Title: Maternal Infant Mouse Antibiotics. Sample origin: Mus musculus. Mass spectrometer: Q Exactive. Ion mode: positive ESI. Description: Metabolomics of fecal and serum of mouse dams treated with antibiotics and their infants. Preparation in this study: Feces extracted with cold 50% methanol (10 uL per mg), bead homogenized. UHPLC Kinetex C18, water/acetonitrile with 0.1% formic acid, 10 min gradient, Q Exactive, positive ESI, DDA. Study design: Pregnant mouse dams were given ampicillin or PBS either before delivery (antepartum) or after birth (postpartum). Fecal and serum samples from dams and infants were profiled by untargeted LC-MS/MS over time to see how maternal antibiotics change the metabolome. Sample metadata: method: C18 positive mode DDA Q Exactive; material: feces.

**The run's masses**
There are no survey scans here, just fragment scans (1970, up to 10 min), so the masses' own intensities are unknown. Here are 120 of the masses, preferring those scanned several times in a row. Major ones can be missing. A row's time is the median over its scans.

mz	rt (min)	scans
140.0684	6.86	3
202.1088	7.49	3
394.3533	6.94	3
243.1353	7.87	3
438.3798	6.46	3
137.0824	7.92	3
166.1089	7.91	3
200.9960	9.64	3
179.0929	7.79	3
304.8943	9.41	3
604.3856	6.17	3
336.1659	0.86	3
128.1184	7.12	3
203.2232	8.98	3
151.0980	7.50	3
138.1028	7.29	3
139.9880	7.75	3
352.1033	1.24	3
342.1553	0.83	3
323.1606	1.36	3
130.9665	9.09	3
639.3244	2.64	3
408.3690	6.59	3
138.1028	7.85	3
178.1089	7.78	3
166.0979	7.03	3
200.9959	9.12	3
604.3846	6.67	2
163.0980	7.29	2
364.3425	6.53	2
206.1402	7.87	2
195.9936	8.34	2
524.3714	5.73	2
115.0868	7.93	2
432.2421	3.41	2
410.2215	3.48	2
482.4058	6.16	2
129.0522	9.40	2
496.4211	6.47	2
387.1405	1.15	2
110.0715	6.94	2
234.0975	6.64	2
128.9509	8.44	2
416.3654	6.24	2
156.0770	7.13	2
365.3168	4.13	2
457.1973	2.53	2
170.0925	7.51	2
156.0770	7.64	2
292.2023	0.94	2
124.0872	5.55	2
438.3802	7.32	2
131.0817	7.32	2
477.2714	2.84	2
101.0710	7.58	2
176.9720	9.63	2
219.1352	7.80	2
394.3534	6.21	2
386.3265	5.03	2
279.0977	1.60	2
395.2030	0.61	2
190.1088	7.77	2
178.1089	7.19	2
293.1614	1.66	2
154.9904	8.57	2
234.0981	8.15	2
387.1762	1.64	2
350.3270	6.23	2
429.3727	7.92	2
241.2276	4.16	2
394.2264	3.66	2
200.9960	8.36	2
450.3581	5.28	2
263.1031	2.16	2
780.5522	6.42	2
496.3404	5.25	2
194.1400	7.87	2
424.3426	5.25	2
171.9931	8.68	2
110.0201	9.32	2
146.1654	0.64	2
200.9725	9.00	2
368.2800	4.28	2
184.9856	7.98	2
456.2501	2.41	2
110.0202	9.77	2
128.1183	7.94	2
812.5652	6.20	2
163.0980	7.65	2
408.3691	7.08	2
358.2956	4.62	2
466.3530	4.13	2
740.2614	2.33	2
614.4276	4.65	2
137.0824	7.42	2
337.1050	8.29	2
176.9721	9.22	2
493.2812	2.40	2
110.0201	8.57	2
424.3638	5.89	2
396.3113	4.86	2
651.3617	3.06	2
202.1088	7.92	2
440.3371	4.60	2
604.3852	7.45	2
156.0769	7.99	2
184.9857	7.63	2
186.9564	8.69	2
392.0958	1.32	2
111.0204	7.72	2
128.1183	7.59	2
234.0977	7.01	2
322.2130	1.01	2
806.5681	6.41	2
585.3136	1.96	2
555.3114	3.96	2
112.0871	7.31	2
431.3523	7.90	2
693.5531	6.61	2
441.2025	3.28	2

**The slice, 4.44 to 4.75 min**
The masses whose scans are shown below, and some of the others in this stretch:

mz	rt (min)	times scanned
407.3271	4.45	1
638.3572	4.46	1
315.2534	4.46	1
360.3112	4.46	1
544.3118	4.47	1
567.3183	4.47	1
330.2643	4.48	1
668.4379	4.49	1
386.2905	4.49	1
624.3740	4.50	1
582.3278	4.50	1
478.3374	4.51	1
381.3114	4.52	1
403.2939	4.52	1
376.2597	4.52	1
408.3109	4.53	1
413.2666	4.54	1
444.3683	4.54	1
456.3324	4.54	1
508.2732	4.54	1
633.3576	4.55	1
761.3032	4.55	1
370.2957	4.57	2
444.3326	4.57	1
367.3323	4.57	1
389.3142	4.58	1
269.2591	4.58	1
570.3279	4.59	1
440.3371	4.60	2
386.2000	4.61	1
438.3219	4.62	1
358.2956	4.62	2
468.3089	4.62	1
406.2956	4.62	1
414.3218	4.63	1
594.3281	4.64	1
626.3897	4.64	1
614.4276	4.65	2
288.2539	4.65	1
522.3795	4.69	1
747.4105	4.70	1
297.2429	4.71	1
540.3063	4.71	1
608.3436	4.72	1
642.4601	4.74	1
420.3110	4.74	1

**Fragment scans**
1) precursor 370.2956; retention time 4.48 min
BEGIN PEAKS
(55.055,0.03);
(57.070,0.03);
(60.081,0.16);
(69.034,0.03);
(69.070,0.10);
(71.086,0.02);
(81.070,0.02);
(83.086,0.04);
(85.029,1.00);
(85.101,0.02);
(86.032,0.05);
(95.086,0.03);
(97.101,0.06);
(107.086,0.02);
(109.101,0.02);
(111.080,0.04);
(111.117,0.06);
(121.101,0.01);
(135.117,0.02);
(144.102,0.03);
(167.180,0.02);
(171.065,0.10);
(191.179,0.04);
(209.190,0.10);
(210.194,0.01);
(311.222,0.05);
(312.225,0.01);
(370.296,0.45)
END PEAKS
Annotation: acylcarnitine; CAR 14:1; C21H39NO4; [M+H]+.

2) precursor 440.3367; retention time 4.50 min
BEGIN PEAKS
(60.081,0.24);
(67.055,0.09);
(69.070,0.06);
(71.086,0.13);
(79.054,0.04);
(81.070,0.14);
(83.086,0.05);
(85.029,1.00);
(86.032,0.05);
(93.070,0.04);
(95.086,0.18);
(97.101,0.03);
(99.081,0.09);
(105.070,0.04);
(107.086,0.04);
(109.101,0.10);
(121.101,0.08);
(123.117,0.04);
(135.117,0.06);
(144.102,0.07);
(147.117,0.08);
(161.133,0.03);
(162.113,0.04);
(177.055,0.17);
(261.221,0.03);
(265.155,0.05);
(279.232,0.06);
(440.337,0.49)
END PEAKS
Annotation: Level 3: CAR 18:2;O | C25H45NO5 | [M+H]+.

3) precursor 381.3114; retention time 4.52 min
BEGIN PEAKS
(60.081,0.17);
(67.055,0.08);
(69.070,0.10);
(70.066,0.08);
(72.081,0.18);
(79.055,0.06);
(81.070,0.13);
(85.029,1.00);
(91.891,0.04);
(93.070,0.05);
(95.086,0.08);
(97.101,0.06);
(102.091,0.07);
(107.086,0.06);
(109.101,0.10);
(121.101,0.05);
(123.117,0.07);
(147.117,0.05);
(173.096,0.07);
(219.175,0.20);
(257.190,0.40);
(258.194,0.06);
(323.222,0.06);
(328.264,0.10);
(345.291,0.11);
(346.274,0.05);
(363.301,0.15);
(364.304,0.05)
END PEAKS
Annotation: Fragment formulas: 219.175 C15H23O+, 85.029 C4H5O2+. Best ion formula, uncertain: C22H41N2O3+.

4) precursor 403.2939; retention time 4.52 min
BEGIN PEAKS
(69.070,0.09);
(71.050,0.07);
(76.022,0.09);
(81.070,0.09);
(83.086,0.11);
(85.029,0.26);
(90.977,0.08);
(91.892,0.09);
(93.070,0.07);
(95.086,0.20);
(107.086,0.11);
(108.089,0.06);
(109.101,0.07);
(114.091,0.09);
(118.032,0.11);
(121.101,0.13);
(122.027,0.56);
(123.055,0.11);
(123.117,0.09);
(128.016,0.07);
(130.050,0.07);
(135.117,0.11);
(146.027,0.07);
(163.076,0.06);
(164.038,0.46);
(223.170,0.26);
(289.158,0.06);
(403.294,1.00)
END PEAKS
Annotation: By mass alone: 123.055 C6H7N2O+, 121.101 C9H13+, 95.086 C7H11+, 85.029 C4H5O2+, 83.086 C6H11+.

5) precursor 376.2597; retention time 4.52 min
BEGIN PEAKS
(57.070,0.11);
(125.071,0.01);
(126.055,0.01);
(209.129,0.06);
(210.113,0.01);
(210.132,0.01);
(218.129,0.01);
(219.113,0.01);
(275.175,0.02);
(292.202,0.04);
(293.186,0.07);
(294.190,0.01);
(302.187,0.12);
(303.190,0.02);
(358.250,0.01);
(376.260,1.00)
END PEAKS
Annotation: Assigned ions: 302.187 C17H24N3O2+, 293.186 C16H25N2O3+, 57.070 C4H9+. Ion formula C21H34N3O3+; adduct and structure open. Likely class: Benzene and substituted derivatives.

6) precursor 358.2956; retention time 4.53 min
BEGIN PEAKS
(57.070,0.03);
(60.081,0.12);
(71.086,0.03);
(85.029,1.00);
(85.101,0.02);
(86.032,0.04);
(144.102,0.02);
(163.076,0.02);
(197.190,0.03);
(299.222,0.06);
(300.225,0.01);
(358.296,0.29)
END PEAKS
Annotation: Fragment formulas: 299.222 C17H31O4+, 85.029 C4H5O2+, 60.081 C3H10N+. Fragments are those of a acylcarnitine. Mass fits CAR 13:0, C20H39NO4, as [M+H]+.

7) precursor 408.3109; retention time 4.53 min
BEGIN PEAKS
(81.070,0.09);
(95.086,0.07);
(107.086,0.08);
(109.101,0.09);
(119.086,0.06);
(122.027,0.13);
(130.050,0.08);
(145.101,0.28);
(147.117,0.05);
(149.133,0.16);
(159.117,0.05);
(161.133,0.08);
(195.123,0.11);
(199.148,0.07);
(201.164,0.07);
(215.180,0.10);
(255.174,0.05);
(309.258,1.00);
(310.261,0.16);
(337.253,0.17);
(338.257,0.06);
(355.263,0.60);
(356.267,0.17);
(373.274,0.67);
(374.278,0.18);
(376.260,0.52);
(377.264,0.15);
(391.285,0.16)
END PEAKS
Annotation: Fragment formulas: 373.274 C24H37O3+, 355.263 C24H35O2+, 309.258 C23H33+, 145.101 C11H13+. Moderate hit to 12-Ketolithocholic acid, C(CC(=O)O)C(C)C1CCC2C3CCC4CC(O)CCC4(C)C3CC(=O)C12C; C24H38O4 as [M+NH4]+. The formula is firmer than the structure.

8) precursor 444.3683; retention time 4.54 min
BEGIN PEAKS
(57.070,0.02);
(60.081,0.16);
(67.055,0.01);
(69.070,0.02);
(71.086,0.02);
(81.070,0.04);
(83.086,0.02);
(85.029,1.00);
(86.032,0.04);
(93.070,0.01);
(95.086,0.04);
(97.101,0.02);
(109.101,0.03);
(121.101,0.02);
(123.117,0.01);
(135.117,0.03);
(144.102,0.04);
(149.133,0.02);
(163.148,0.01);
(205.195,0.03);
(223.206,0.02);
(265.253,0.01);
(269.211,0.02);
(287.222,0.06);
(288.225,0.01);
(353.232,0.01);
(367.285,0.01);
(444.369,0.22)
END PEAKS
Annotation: acylcarnitine; CAR 18:0;O; C25H49NO5; [M+H]+.

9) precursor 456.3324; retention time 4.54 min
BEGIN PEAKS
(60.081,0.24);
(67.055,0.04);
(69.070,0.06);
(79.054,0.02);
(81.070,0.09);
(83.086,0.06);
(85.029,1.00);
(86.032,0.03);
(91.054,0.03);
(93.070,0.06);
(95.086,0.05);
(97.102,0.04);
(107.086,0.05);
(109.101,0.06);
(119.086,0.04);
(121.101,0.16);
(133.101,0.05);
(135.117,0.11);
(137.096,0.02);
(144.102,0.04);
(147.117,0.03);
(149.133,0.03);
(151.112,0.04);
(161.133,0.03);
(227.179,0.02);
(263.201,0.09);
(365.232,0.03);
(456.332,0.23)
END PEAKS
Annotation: [M+H]+ of CAR 18:2;O2, C25H45NO6 (rule-based lipid annotation).

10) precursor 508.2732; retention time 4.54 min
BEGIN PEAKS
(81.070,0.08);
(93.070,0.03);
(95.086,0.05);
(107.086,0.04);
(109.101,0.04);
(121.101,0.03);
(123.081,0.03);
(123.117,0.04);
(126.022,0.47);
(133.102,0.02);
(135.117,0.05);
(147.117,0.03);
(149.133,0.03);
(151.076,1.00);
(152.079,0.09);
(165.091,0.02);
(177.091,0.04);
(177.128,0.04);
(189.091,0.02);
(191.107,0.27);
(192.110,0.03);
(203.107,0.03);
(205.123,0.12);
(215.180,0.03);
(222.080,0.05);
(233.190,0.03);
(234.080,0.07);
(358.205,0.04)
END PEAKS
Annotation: Ion C27H42NO6S+, likely [M+H]+ of C27H41NO6S; structure open.
Possible structures for C27H41NO6S [M+H]+ (probability):
CC(=CCCC1(C)CCc2cc(O)c(C)c(C)c2O1)CCC=C(C)CCC(=O)NCCS(=O)(=O)O (in silico) 0.21
none of these 0.79

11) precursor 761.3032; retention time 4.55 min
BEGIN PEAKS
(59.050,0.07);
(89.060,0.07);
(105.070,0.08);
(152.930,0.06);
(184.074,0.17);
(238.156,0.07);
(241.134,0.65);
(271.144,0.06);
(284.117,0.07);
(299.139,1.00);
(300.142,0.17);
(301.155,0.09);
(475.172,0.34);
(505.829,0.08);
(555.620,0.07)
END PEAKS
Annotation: Peaks explained: 299.139 C17H19N2O3+, 241.134 C15H17N2O+. Ion C39H45N4O12+, likely [M+H]+ of C39H44N4O12; structure open.
Possible structures for C39H44N4O12 [M+H]+ (probability):
Bilirubin glucuronide, C=CC1=C(C)C(=Cc2[nH]c(Cc3[nH]c(C=C4NC(=O)C(C)=C4C=C)c(C)c3CCC(=O)O)c(CCC(=O)OC3OC(C(=O)O)C(O)C(O)C3O)c2C)NC1=O 0.25
mono(glucosyluronic acid)bilirubin, C=CC1=C(C)C(=Cc2[nH]c(Cc3[nH]c(C=C4NC(=O)C(C)=C4C=C)c(C)c3CCC(=O)OC3OC(C(=O)O)C(O)C(O)C3O)c(CCC(=O)O)c2C)NC1=O 0.21
C=CC1=C(C)C(=Cc2[nH]c(Cc3[nH]c(C=C4NC(=O)C(C)=C4C=C)c(C)c3CCC(=O)O)c(CCC(=O)OC3C(O)OC(C(=O)O)C(O)C3O)c2C)NC1=O 0.06
none of these 0.48

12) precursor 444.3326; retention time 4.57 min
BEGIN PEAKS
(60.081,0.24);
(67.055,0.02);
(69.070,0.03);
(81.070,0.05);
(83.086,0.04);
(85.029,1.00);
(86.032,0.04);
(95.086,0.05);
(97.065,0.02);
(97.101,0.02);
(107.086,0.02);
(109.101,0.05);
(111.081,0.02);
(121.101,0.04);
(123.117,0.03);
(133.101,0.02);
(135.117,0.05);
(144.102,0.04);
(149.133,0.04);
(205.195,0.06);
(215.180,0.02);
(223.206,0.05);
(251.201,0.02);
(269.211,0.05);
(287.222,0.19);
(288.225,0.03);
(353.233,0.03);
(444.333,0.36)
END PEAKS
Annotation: Peaks explained: 85.029 C4H5O2+, 60.081 C3H10N+. acylcarnitine; CAR 17:1;O2; C24H45NO6; [M+H]+.

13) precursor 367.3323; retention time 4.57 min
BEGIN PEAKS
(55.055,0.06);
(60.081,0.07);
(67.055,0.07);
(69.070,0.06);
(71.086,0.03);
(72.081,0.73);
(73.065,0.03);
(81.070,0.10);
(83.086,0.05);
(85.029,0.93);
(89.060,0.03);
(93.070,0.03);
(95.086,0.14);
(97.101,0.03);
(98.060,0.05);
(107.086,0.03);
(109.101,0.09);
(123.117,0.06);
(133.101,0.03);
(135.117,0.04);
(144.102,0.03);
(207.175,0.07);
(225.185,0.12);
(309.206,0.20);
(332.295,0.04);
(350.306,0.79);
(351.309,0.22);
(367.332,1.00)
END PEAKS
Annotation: Ion formula C22H43N2O2+; adduct and structure open.

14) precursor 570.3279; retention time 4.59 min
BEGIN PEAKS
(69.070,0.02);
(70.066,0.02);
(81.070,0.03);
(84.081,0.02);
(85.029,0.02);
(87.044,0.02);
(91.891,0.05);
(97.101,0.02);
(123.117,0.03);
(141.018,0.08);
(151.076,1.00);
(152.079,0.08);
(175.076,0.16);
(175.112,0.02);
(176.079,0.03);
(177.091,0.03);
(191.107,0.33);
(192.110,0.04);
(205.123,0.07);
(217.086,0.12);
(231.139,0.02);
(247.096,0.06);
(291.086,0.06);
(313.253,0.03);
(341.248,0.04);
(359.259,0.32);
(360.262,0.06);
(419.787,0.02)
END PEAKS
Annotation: Assigned ions: 191.107 C12H15O2+, 151.076 C9H11O2+. Ion C29H48NO10+, likely [M+NH4]+ of C29H44O10; structure open.

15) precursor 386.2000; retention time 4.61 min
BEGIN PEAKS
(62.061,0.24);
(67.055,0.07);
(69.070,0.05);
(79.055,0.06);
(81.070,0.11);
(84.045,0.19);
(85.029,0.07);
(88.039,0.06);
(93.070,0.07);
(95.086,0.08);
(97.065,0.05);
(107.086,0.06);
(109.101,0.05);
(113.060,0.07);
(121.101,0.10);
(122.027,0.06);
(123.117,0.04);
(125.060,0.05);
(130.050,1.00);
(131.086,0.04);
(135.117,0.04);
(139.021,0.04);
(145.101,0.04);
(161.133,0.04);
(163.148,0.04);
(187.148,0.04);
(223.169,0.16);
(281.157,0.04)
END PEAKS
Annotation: Ion C19H32NO5S+, likely [M+H]+ of C19H31NO5S; structure open. Likely class: Carboxylic acids and derivatives.

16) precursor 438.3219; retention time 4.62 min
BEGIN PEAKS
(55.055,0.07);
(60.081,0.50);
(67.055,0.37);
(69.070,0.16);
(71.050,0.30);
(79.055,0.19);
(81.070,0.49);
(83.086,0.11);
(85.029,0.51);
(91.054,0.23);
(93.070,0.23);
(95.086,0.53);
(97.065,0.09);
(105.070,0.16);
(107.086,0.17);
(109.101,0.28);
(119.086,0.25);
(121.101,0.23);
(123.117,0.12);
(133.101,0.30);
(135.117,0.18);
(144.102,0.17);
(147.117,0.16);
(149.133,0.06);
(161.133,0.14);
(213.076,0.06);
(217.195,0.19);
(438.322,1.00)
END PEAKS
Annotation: Fragments are those of a acylcarnitine. Mass fits CAR 18:3;O, C25H43NO5, as [M+H]+.

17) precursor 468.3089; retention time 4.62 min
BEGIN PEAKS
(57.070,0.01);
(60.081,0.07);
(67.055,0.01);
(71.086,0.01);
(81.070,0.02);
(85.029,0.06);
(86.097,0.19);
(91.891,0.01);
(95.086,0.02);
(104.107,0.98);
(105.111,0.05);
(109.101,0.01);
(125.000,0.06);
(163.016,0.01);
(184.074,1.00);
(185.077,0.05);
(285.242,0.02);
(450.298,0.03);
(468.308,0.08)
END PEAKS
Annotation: lysophosphatidylcholine; LPC 14:0; C22H46NO7P; [M+H]+.

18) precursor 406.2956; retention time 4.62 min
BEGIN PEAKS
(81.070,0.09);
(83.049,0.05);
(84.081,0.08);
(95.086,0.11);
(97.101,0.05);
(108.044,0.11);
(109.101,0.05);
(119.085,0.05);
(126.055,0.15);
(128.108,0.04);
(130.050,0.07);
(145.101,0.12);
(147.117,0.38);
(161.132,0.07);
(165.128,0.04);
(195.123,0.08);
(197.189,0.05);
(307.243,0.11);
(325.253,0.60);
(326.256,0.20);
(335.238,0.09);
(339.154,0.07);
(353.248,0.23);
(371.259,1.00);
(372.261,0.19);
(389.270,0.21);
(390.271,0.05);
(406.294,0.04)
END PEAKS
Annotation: Ion formula C24H40NO4+; adduct and structure open. Likely class: Steroids and steroid derivatives.

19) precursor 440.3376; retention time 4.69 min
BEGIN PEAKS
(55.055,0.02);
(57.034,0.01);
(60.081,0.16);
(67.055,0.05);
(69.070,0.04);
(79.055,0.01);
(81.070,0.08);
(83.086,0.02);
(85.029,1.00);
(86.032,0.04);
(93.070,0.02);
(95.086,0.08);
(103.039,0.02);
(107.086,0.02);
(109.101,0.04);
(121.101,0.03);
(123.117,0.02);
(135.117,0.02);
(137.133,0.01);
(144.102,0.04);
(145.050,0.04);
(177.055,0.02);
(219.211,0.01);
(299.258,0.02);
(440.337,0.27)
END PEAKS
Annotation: CAR 18:2;O, C25H45NO5, [M+H]+; acylcarnitine by its class-specific fragments.

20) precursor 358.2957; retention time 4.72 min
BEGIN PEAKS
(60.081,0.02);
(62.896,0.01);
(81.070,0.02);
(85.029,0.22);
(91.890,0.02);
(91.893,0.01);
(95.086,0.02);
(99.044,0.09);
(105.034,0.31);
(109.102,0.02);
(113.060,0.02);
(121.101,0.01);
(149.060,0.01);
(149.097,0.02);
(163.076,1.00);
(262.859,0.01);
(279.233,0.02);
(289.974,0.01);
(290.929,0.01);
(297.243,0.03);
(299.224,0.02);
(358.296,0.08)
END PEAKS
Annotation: Best ion formula, uncertain: C20H40NO4+. A better scan would help confirm this.

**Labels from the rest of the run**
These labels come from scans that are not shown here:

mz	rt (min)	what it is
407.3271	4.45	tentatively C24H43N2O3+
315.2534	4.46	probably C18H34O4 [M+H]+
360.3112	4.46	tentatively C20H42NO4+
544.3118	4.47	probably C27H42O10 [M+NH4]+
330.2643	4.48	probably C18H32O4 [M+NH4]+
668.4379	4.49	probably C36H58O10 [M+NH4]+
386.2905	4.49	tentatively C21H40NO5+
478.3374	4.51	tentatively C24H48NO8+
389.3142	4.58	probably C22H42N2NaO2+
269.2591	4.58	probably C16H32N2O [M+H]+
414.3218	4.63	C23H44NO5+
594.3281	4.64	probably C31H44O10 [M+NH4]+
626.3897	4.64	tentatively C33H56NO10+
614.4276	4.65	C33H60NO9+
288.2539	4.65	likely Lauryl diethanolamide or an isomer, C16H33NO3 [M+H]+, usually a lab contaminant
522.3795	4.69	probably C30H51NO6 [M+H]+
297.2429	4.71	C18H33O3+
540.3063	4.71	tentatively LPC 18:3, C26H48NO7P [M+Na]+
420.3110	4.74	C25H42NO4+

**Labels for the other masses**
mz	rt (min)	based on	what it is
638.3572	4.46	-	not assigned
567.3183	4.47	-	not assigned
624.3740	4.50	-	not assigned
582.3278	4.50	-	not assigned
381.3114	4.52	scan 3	tentatively C22H41N2O3+
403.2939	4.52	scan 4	not assigned
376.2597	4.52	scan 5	C21H34N3O3+
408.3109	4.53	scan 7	tentatively 12-Ketolithocholic acid or an isomer, C24H38O4 [M+NH4]+
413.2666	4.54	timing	probably [M+Na]+ of the molecule that gives 408.3109 (tentatively 12-Ketolithocholic acid or an isomer)
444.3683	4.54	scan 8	CAR 18:0;O, C25H49NO5 [M+H]+
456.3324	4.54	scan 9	CAR 18:2;O2, C25H45NO6 [M+H]+
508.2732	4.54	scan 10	probably C27H41NO6S [M+H]+
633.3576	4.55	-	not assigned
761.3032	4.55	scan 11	probably C39H44N4O12 [M+H]+
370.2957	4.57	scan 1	CAR 14:1, C21H39NO4 [M+H]+
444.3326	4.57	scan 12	CAR 17:1;O2, C24H45NO6 [M+H]+
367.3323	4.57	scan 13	C22H43N2O2+
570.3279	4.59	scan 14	probably C29H44O10 [M+NH4]+
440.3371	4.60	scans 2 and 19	CAR 18:2;O, C25H45NO5 [M+H]+
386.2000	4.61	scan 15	probably C19H31NO5S [M+H]+
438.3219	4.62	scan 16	CAR 18:3;O, C25H43NO5 [M+H]+
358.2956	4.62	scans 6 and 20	CAR 13:0, C20H39NO4 [M+H]+
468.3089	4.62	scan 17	LPC 14:0, C22H46NO7P [M+H]+
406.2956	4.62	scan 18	C24H40NO4+
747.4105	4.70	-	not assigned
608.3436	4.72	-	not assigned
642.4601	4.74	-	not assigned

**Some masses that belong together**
- At 4.53 min, 2 masses probably come from one molecule, tentatively 12-Ketolithocholic acid or an isomer (C24H38O4): 408.3109 [M+NH4]+ and 413.2666 [M+Na]+.